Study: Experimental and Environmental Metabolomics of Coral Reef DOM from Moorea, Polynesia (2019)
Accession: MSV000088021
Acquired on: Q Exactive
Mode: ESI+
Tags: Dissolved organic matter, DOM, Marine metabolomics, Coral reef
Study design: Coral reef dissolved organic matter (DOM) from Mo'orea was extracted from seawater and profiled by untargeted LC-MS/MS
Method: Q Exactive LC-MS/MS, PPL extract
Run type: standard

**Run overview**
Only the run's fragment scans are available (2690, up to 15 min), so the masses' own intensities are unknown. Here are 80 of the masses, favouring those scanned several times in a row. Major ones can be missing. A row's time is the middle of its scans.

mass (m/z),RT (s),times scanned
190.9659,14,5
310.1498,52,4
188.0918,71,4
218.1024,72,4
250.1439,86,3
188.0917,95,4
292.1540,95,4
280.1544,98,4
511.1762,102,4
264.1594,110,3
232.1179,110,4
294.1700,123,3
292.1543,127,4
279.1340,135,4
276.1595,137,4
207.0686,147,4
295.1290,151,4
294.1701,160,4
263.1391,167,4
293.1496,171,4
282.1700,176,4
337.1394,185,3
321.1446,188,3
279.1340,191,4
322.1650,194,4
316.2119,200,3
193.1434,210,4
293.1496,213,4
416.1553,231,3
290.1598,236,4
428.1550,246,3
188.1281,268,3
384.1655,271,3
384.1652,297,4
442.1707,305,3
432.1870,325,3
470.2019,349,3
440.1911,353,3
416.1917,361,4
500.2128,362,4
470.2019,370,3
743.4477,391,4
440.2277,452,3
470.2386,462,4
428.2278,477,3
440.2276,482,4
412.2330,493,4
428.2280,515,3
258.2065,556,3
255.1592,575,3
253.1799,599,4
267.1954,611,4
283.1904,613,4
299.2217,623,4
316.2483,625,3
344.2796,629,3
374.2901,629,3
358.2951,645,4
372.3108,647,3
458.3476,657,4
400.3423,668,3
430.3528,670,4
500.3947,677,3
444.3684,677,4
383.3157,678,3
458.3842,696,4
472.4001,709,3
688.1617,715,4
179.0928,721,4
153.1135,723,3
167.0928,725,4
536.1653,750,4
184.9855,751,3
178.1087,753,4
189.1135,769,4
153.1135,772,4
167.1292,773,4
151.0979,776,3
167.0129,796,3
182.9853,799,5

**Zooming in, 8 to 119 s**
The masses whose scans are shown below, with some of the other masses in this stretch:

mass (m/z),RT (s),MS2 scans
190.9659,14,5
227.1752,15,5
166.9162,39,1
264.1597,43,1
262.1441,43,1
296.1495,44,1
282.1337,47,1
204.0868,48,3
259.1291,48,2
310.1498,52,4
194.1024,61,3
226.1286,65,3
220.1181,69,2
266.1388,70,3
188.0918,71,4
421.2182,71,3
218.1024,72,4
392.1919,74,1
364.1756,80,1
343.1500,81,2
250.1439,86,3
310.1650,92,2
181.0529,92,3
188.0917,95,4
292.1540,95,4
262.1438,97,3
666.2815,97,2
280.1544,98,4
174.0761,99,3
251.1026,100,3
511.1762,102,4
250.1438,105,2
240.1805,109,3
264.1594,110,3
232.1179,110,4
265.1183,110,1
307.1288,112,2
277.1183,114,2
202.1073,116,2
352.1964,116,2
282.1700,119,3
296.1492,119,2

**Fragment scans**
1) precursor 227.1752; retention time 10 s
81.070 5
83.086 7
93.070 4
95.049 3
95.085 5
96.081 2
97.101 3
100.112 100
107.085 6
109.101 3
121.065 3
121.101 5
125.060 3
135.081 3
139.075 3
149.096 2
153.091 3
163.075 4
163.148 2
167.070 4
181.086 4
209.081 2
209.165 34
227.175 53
The ion is C12H23N2O2+. Estimated probability 1.00.
Annotated peaks:
- 81.070 C6H9+
- 83.086 C6H11+
- 93.070 C7H9+
- 95.085 C7H11+
- 100.112 C6H14N+
- 107.085 C8H11+
- 121.101 C9H13+
- 209.165 C12H21N2O+ (loss of H2O)
- 227.175 C12H23N2O2+ precursor

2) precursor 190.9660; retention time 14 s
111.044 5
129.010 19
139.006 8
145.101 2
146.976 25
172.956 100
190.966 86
Ion C7H5Cl2O2+, likely [M+H]+ of C7H4Cl2O2; structure open. Estimated probability 0.99. Likely class: Benzene and substituted derivatives.
Annotated peaks:
- 146.976 C6H5Cl2+ (loss of CO2)
- 172.956 C7H3Cl2O+ (loss of H2O)
- 190.966 C7H5Cl2O2+ precursor
Candidates for C7H4Cl2O2 [M+H]+, with the chance of each:
- 2,4-Dichlorobenzoic acid, O=C(O)c1ccc(Cl)cc1Cl 30%
- 2,6-dichlorobenzoic acid, O=C(O)c1c(Cl)cccc1Cl 10%
- 2,5-dichlorobenzoic acid, O=C(O)c1cc(Cl)ccc1Cl 9%
- 3,4-dichlorobenzoic acid, O=C(O)c1ccc(Cl)c(Cl)c1 5%
- 2,3-dichlorobenzoic acid, O=C(O)c1cccc(Cl)c1Cl 5%
- none of these 41%

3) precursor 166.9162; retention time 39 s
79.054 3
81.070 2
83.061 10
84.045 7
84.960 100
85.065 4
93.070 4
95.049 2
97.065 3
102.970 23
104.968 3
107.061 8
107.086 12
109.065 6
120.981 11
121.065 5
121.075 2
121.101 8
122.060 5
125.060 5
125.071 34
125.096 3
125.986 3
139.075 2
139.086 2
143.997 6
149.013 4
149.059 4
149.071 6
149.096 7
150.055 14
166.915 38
No confident match or formula.

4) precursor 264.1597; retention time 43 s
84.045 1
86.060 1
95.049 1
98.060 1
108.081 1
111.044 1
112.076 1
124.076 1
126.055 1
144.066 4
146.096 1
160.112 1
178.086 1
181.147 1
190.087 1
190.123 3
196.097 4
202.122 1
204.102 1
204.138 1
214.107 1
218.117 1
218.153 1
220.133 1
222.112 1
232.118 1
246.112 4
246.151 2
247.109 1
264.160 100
The ion is C15H22NO3+. Estimated probability 0.91.
Annotated peaks:
- 84.045 C4H6NO+
- 86.060 C4H8NO+
- 95.049 C6H7O+
- 98.060 C5H8NO+
- 108.081 C7H10N+
- 111.044 C6H7O2+
- 112.076 C6H10NO+
- 124.076 C7H10NO+
- 126.055 C6H8NO2+
- 144.066 C6H10NO3+
- 146.096 C10H12N+
- 160.112 C11H14N+
- 178.086 C10H12NO2+ (loss of C5H10O)
- 190.087 C11H12NO2+ (loss of C4H10O)
- 190.123 C12H16NO+ (loss of C3H6O2)
- 196.097 C10H14NO3+ (loss of C5H8)
- 202.122 C13H16NO+ (loss of C2H6O2)
- 204.102 C12H14NO2+ (loss of C3H8O)
- 204.138 C13H18NO+ (loss of C2H4O2)
- 218.117 C13H16NO2+ (loss of C2H6O)
- 218.153 C14H20NO+ (loss of CH2O2)
- 220.133 C13H18NO2+ (loss of C2H4O)
- 222.112 C12H16NO3+ (loss of C3H6)
- 264.160 C15H22NO3+ precursor

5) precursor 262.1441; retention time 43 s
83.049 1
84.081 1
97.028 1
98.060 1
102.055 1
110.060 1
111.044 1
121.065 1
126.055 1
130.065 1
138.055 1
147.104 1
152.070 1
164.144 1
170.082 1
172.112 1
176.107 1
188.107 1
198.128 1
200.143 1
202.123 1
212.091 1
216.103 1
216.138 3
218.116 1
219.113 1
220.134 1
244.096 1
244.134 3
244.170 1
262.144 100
The ion is C15H20NO3+. Estimated probability 1.00.
Annotated peaks:
- 83.049 C5H7O+
- 84.081 C5H10N+
- 97.028 C5H5O2+
- 98.060 C5H8NO+
- 102.055 C4H8NO2+
- 110.060 C6H8NO+
- 111.044 C6H7O2+
- 121.065 C8H9O+
- 126.055 C6H8NO2+
- 130.065 C9H8N+
- 138.055 C7H8NO2+
- 147.104 C10H13N+•
- 152.070 C8H10NO2+
- 164.144 C11H18N+ (loss of C4H2O3)
- 170.082 C8H12NO3+ (loss of C7H8)
- 172.112 C12H14N+ (loss of C3H6O3)
- 176.107 C11H14NO+ (loss of C4H6O2)
- 188.107 C12H14NO+ (loss of C3H6O2)
- 198.128 C14H16N+ (loss of CH2O2 + H2O)
- 200.143 C14H18N+ (loss of CH2O3)
- 202.123 C13H16NO+ (loss of C2H4O2)
- 216.138 C14H18NO+ (loss of CH2O2)
- 220.134 C13H18NO2+ (loss of C2H2O)
- 244.134 C15H18NO2+ (loss of H2O)
- 262.144 C15H20NO3+ precursor
Candidates for C15H19NO3 [M+H]+, with the chance of each:
- Ximoprofen, CC(C(=O)O)c1ccc(C2CCCC(=NO)C2)cc1 14%
- CC1=C2C3OC(=O)C(C)C3CCC2(C)C=CC1=NO 6%
- none of these 80%

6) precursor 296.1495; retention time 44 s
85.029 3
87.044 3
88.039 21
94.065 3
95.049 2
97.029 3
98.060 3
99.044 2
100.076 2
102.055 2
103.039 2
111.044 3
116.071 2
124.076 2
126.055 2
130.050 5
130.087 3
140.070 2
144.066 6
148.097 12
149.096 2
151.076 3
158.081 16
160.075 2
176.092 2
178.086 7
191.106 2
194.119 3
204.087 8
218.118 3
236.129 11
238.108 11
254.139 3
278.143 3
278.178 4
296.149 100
The ion is C15H22NO5+. Estimated probability 0.93.
Annotated peaks:
- 85.029 C4H5O2+
- 87.044 C4H7O2+
- 88.039 C3H6NO2+
- 94.065 C6H8N+
- 95.049 C6H7O+
- 97.029 C5H5O2+
- 98.060 C5H8NO+
- 99.044 C5H7O2+
- 100.076 C5H10NO+
- 102.055 C4H8NO2+
- 103.039 C4H7O3+
- 111.044 C6H7O2+
- 116.071 C5H10NO2+
- 124.076 C7H10NO+
- 126.055 C6H8NO2+
- 130.050 C5H8NO3+
- 130.087 C6H12NO2+
- 140.070 C7H10NO2+
- 144.066 C6H10NO3+
- 148.097 C6H14NO3+
- 149.096 C10H13O+
- 151.076 C9H11O2+
- 158.081 C7H12NO3+
- 160.075 C10H10NO+
- 176.092 C7H14NO4+
- 178.086 C10H12NO2+
- 191.106 C12H15O2+
- 194.119 C11H16NO2+
- 204.087 C8H14NO5+ (loss of C7H8)
- 218.118 C13H16NO2+ (loss of C2H6O3)
- 236.129 C13H18NO3+ (loss of C2H4O2)
- 238.108 C12H16NO4+ (loss of C3H6O)
- 254.139 C13H20NO4+ (loss of C2H2O)
- 296.149 C15H22NO5+ precursor

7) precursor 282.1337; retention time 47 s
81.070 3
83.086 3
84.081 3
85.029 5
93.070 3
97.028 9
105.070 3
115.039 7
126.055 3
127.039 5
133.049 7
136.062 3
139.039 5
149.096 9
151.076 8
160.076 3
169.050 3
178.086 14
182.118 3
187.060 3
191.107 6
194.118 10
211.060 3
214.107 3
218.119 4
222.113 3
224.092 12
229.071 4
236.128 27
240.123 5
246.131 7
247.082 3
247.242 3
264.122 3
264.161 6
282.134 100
Ion C14H20NO5+, likely [M+H]+ of C14H19NO5; structure open. A better scan would help confirm this. Estimated probability 0.90.
Annotated peaks:
- 81.070 C6H9+
- 83.086 C6H11+
- 84.081 C5H10N+
- 85.029 C4H5O2+
- 93.070 C7H9+
- 97.028 C5H5O2+
- 105.070 C8H9+
- 115.039 C5H7O3+
- 126.055 C6H8NO2+
- 127.039 C6H7O3+
- 133.049 C5H9O4+
- 139.039 C7H7O3+
- 149.096 C10H13O+
- 151.076 C9H11O2+
- 160.076 C10H10NO+
- 169.050 C8H9O4+
- 178.086 C10H12NO2+
- 182.118 C10H16NO2+
- 187.060 C8H11O5+ (loss of C6H9N)
- 191.107 C12H15O2+ (loss of C2H5NO3)
- 194.118 C11H16NO2+ (loss of C3H4O3)
- 211.060 C10H11O5+ (loss of C4H9N)
- 214.107 C10H16NO4+ (loss of C4H4O)
- 222.113 C12H16NO3+ (loss of C2H4O2)
- 224.092 C11H14NO4+ (loss of C3H6O)
- 236.128 C13H18NO3+ (loss of CH2O2)
- 240.123 C12H18NO4+ (loss of C2H2O)
- 282.134 C14H20NO5+ precursor

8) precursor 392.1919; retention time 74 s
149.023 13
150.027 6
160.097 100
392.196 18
Candidate ion formulas, none certain: C17H30NO9+, score 0.85. The first would be C17H26O9 as [M+NH4]+. If C17H30NO9+: fragments: 160.097 C7H14NO3+, 149.023 C8H5O3+.

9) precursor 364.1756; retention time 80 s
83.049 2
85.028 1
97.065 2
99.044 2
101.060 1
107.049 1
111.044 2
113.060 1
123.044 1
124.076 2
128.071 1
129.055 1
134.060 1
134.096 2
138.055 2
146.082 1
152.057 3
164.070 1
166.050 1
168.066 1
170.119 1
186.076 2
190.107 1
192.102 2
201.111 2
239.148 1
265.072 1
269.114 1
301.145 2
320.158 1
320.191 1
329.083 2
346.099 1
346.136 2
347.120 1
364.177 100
Ion formula probably C19H26NO6+. Estimated probability 0.54.
Annotated peaks:
- 83.049 C5H7O+
- 85.028 C4H5O2+
- 97.065 C6H9O+
- 99.044 C5H7O2+
- 101.060 C5H9O2+
- 107.049 C7H7O+
- 111.044 C6H7O2+
- 113.060 C6H9O2+
- 123.044 C7H7O2+
- 124.076 C7H10NO+
- 128.071 C6H10NO2+
- 129.055 C6H9O3+
- 134.060 C8H8NO+
- 134.096 C9H12N+
- 138.055 C7H8NO2+
- 146.082 C6H12NO3+
- 164.070 C9H10NO2+
- 166.050 C8H8NO3+
- 168.066 C8H10NO3+
- 186.076 C8H12NO4+
- 190.107 C8H16NO4+
- 192.102 C11H14NO2+
- 201.111 C10H17O4+
- 364.177 C19H26NO6+ precursor

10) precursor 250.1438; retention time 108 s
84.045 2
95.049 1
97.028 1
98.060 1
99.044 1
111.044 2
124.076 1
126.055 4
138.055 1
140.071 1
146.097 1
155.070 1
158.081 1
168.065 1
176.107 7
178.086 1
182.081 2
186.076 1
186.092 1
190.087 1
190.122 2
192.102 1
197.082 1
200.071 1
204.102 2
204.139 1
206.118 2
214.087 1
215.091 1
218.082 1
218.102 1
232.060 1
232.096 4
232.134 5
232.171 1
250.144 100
The ion is C14H20NO3+. Estimated probability 1.00.
Annotated peaks:
- 84.045 C4H6NO+
- 95.049 C6H7O+
- 97.028 C5H5O2+
- 98.060 C5H8NO+
- 99.044 C5H7O2+
- 111.044 C6H7O2+
- 124.076 C7H10NO+
- 126.055 C6H8NO2+
- 138.055 C7H8NO2+
- 140.071 C7H10NO2+
- 146.097 C10H12N+
- 155.070 C8H11O3+ (loss of C6H9N)
- 158.081 C7H12NO3+ (loss of C7H8)
- 168.065 C8H10NO3+ (loss of C6H10)
- 176.107 C11H14NO+ (loss of C3H6O2)
- 178.086 C10H12NO2+ (loss of C4H8O)
- 182.081 C9H12NO3+ (loss of C5H8)
- 186.092 C12H12NO+
- 190.087 C11H12NO2+ (loss of C3H8O)
- 190.122 C12H16NO+ (loss of C2H4O2)
- 192.102 C11H14NO2+ (loss of C3H6O)
- 204.102 C12H14NO2+ (loss of C2H6O)
- 204.139 C13H18NO+ (loss of CH2O2)
- 206.118 C12H16NO2+ (loss of C2H4O)
- 232.134 C14H18NO2+ (loss of H2O)
- 250.144 C14H20NO3+ precursor

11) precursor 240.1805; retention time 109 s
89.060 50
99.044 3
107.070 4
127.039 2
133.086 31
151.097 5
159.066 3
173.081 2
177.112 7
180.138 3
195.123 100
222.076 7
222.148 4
Ion C10H26NO5+, likely [M+NH4]+ of C10H22O5; structure open. Estimated probability 0.90.
Annotated peaks:
- 89.060 C4H9O2+
- 151.097 C6H15O4+ (loss of C4H11NO)
- 177.112 C8H17O4+
- 195.123 C8H19O5+ (loss of C2H7N)

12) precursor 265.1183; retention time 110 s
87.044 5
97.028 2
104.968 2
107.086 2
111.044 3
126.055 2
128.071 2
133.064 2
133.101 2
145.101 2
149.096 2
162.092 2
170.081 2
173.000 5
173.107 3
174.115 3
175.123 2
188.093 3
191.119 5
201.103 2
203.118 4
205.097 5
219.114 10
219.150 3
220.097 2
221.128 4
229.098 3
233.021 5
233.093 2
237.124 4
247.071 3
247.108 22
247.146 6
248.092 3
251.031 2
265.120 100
The ion is C13H17N2O4+. Estimated probability 1.00.
Annotated peaks:
- 87.044 C4H7O2+
- 97.028 C5H5O2+
- 107.086 C8H11+
- 111.044 C6H7O2+
- 126.055 C6H8NO2+
- 128.071 C6H10NO2+
- 133.064 C9H9O+
- 133.101 C10H13+
- 145.101 C11H13+
- 149.096 C10H13O+
- 162.092 C10H12NO+
- 170.081 C8H12NO3+ (loss of C5H5NO)
- 173.107 C11H13N2+ (loss of C2H4O4)
- 174.115 C11H14N2+•
- 175.123 C11H15N2+ (loss of C2H2O4)
- 188.093 C8H14NO4+ (loss of C5H3N)
- 191.119 C11H15N2O+ (loss of C2H2O3)
- 201.103 C12H13N2O+ (loss of CH2O2 + H2O)
- 203.118 C12H15N2O+ (loss of CH2O3)
- 205.097 C11H13N2O2+ (loss of C2H4O2)
- 220.097 C12H14NO3+ (loss of CH3NO)
- 221.128 C12H17N2O2+ (loss of CO2)
- 229.098 C13H13N2O2+ (loss of 2 H2O)
- 233.093 C12H13N2O3+ (loss of CH4O)
- 237.124 C12H17N2O3+ (loss of CO)
- 247.108 C13H15N2O3+ (loss of H2O)
- 248.092 C13H14NO4+ (loss of NH3)
- 265.120 C13H17N2O4+ precursor

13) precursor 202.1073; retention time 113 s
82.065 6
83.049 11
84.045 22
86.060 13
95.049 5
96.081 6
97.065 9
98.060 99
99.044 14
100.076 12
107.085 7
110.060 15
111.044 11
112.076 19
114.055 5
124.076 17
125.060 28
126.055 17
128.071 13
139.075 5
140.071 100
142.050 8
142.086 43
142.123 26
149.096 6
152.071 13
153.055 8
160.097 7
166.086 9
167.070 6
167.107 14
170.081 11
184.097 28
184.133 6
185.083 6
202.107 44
The ion is C9H16NO4+. Estimated probability 1.00.
Annotated peaks:
- 82.065 C5H8N+
- 83.049 C5H7O+
- 84.045 C4H6NO+
- 86.060 C4H8NO+
- 95.049 C6H7O+
- 96.081 C6H10N+
- 97.065 C6H9O+
- 98.060 C5H8NO+
- 99.044 C5H7O2+
- 100.076 C5H10NO+
- 107.085 C8H11+ (loss of CH5NO4)
- 110.060 C6H8NO+ (loss of C3H8O3)
- 111.044 C6H7O2+ (loss of C3H9NO2)
- 112.076 C6H10NO+ (loss of C3H6O3)
- 114.055 C5H8NO2+ (loss of C4H8O2)
- 124.076 C7H10NO+ (loss of C2H6O3)
- 125.060 C7H9O2+ (loss of C2H7NO2)
- 126.055 C6H8NO2+ (loss of C3H8O2)
- 128.071 C6H10NO2+ (loss of C3H6O2)
- 139.075 C8H11O2+ (loss of CH5NO2)
- 140.071 C7H10NO2+ (loss of C2H6O2)
- 142.050 C6H8NO3+ (loss of C3H8O)
- 142.086 C7H12NO2+ (loss of C2H4O2)
- 152.071 C8H10NO2+
- 153.055 C8H9O3+
- 160.097 C7H14NO3+ (loss of C2H2O)
- 166.086 C9H12NO2+ (loss of 2 H2O)
- 167.070 C9H11O3+ (loss of H2O + NH3)
- 170.081 C8H12NO3+ (loss of CH4O)
- 184.097 C9H14NO3+ (loss of H2O)
- 202.107 C9H16NO4+ precursor

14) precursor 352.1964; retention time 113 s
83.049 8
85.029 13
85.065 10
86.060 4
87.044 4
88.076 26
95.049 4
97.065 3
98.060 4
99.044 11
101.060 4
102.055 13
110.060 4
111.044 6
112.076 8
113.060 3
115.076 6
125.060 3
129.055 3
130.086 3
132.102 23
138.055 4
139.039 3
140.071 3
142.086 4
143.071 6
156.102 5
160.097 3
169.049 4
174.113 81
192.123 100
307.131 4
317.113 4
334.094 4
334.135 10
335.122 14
Ion C15H30NO8+, likely [M+H]+ of C15H29NO8; structure open. Estimated probability 0.98.
Annotated peaks:
- 83.049 C5H7O+
- 85.029 C4H5O2+
- 85.065 C5H9O+
- 86.060 C4H8NO+
- 88.076 C4H10NO+
- 98.060 C5H8NO+
- 99.044 C5H7O2+
- 102.055 C4H8NO2+
- 110.060 C6H8NO+
- 111.044 C6H7O2+
- 112.076 C6H10NO+
- 115.076 C6H11O2+
- 132.102 C6H14NO2+
- 143.071 C7H11O3+
- 156.102 C8H14NO2+
- 174.113 C8H16NO3+
- 192.123 C8H18NO4+

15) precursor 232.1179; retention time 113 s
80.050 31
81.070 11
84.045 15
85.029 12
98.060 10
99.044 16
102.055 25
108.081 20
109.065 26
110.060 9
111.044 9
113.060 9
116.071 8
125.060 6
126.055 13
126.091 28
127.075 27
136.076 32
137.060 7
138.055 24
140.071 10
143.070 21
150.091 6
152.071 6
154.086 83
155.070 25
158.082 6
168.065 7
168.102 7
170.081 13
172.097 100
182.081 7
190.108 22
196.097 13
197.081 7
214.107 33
The ion is C10H18NO5+. Estimated probability 1.00.
Annotated peaks:
- 80.050 C5H6N+
- 81.070 C6H9+
- 84.045 C4H6NO+
- 85.029 C4H5O2+
- 98.060 C5H8NO+
- 99.044 C5H7O2+
- 102.055 C4H8NO2+
- 108.081 C7H10N+
- 109.065 C7H9O+
- 110.060 C6H8NO+
- 111.044 C6H7O2+
- 113.060 C6H9O2+
- 116.071 C5H10NO2+
- 125.060 C7H9O2+
- 126.055 C6H8NO2+
- 126.091 C7H12NO+
- 127.075 C7H11O2+
- 136.076 C8H10NO+
- 137.060 C8H9O2+
- 138.055 C7H8NO2+
- 140.071 C7H10NO2+ (loss of C3H8O3)
- 143.070 C7H11O3+ (loss of C3H7NO2)
- 150.091 C9H12NO+
- 152.071 C8H10NO2+
- 154.086 C8H12NO2+ (loss of C2H6O3)
- 155.070 C8H11O3+ (loss of C2H7NO2)
- 158.082 C7H12NO3+ (loss of C3H6O2)
- 168.065 C8H10NO3+
- 168.102 C9H14NO2+ (loss of CH2O2 + H2O)
- 170.081 C8H12NO3+ (loss of C2H6O2)
- 172.097 C8H14NO3+ (loss of C2H4O2)
- 182.081 C9H12NO3+
- 190.108 C8H16NO4+ (loss of C2H2O)
- 196.097 C10H14NO3+ (loss of 2 H2O)
- 197.081 C10H13O4+ (loss of H2O + NH3)
- 214.107 C10H16NO4+ (loss of H2O)

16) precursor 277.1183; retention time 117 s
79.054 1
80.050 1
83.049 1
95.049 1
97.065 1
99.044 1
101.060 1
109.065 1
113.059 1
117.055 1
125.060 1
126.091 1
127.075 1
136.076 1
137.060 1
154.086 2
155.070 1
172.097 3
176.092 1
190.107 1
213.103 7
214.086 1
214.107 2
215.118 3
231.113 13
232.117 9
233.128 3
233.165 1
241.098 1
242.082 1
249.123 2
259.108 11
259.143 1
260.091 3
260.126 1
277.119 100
The ion is C14H17N2O4+. Estimated probability 1.00.
Annotated peaks:
- 79.054 C6H7+
- 80.050 C5H6N+
- 83.049 C5H7O+
- 95.049 C6H7O+
- 97.065 C6H9O+
- 99.044 C5H7O2+
- 101.060 C5H9O2+
- 109.065 C7H9O+
- 113.059 C6H9O2+
- 117.055 C5H9O3+
- 125.060 C7H9O2+
- 126.091 C7H12NO+
- 127.075 C7H11O2+
- 136.076 C8H10NO+
- 137.060 C8H9O2+
- 154.086 C8H12NO2+
- 155.070 C8H11O3+
- 172.097 C8H14NO3+
- 213.103 C13H13N2O+ (loss of CH2O2 + H2O)
- 214.086 C13H12NO2+ (loss of CH5NO2)
- 215.118 C13H15N2O+ (loss of CH2O3)
- 231.113 C13H15N2O2+ (loss of CH2O2)
- 233.128 C13H17N2O2+ (loss of CO2)
- 241.098 C14H13N2O2+ (loss of 2 H2O)
- 242.082 C14H12NO3+ (loss of H2O + NH3)
- 249.123 C13H17N2O3+ (loss of CO)
- 259.108 C14H15N2O3+ (loss of H2O)
- 260.091 C14H14NO4+ (loss of NH3)
- 277.119 C14H17N2O4+ precursor

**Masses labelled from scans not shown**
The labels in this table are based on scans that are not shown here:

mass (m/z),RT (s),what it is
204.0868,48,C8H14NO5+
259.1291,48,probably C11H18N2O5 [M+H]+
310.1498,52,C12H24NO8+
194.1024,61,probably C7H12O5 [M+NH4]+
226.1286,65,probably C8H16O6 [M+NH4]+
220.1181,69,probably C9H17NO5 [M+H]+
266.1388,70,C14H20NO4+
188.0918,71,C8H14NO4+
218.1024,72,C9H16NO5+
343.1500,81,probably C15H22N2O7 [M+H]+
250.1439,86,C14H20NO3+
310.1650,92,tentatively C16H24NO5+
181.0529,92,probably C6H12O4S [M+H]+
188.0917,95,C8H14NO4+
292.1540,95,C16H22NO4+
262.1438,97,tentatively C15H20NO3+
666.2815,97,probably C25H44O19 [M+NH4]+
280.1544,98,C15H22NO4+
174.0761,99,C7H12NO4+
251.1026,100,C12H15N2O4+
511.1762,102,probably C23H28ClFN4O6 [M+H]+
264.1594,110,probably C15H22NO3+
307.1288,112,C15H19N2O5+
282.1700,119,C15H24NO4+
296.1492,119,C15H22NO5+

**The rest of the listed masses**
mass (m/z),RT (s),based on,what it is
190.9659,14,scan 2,probably C7H4Cl2O2 [M+H]+
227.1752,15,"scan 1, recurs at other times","C12H23N2O2+ (perhaps background, or a peak's tail)"
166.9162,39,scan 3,no label
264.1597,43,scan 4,C15H22NO3+
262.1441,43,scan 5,C15H20NO3+
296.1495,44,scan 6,C15H22NO5+
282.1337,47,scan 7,probably C14H19NO5 [M+H]+
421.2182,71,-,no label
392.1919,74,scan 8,no label
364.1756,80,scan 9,tentatively C19H26NO6+
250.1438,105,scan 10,C14H20NO3+
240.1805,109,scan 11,probably C10H22O5 [M+NH4]+
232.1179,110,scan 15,C10H18NO5+
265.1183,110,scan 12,C13H17N2O4+
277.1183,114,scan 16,C14H17N2O4+
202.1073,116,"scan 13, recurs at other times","C9H16NO4+ (perhaps background, or a peak's tail)"
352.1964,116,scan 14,probably C15H29NO8 [M+H]+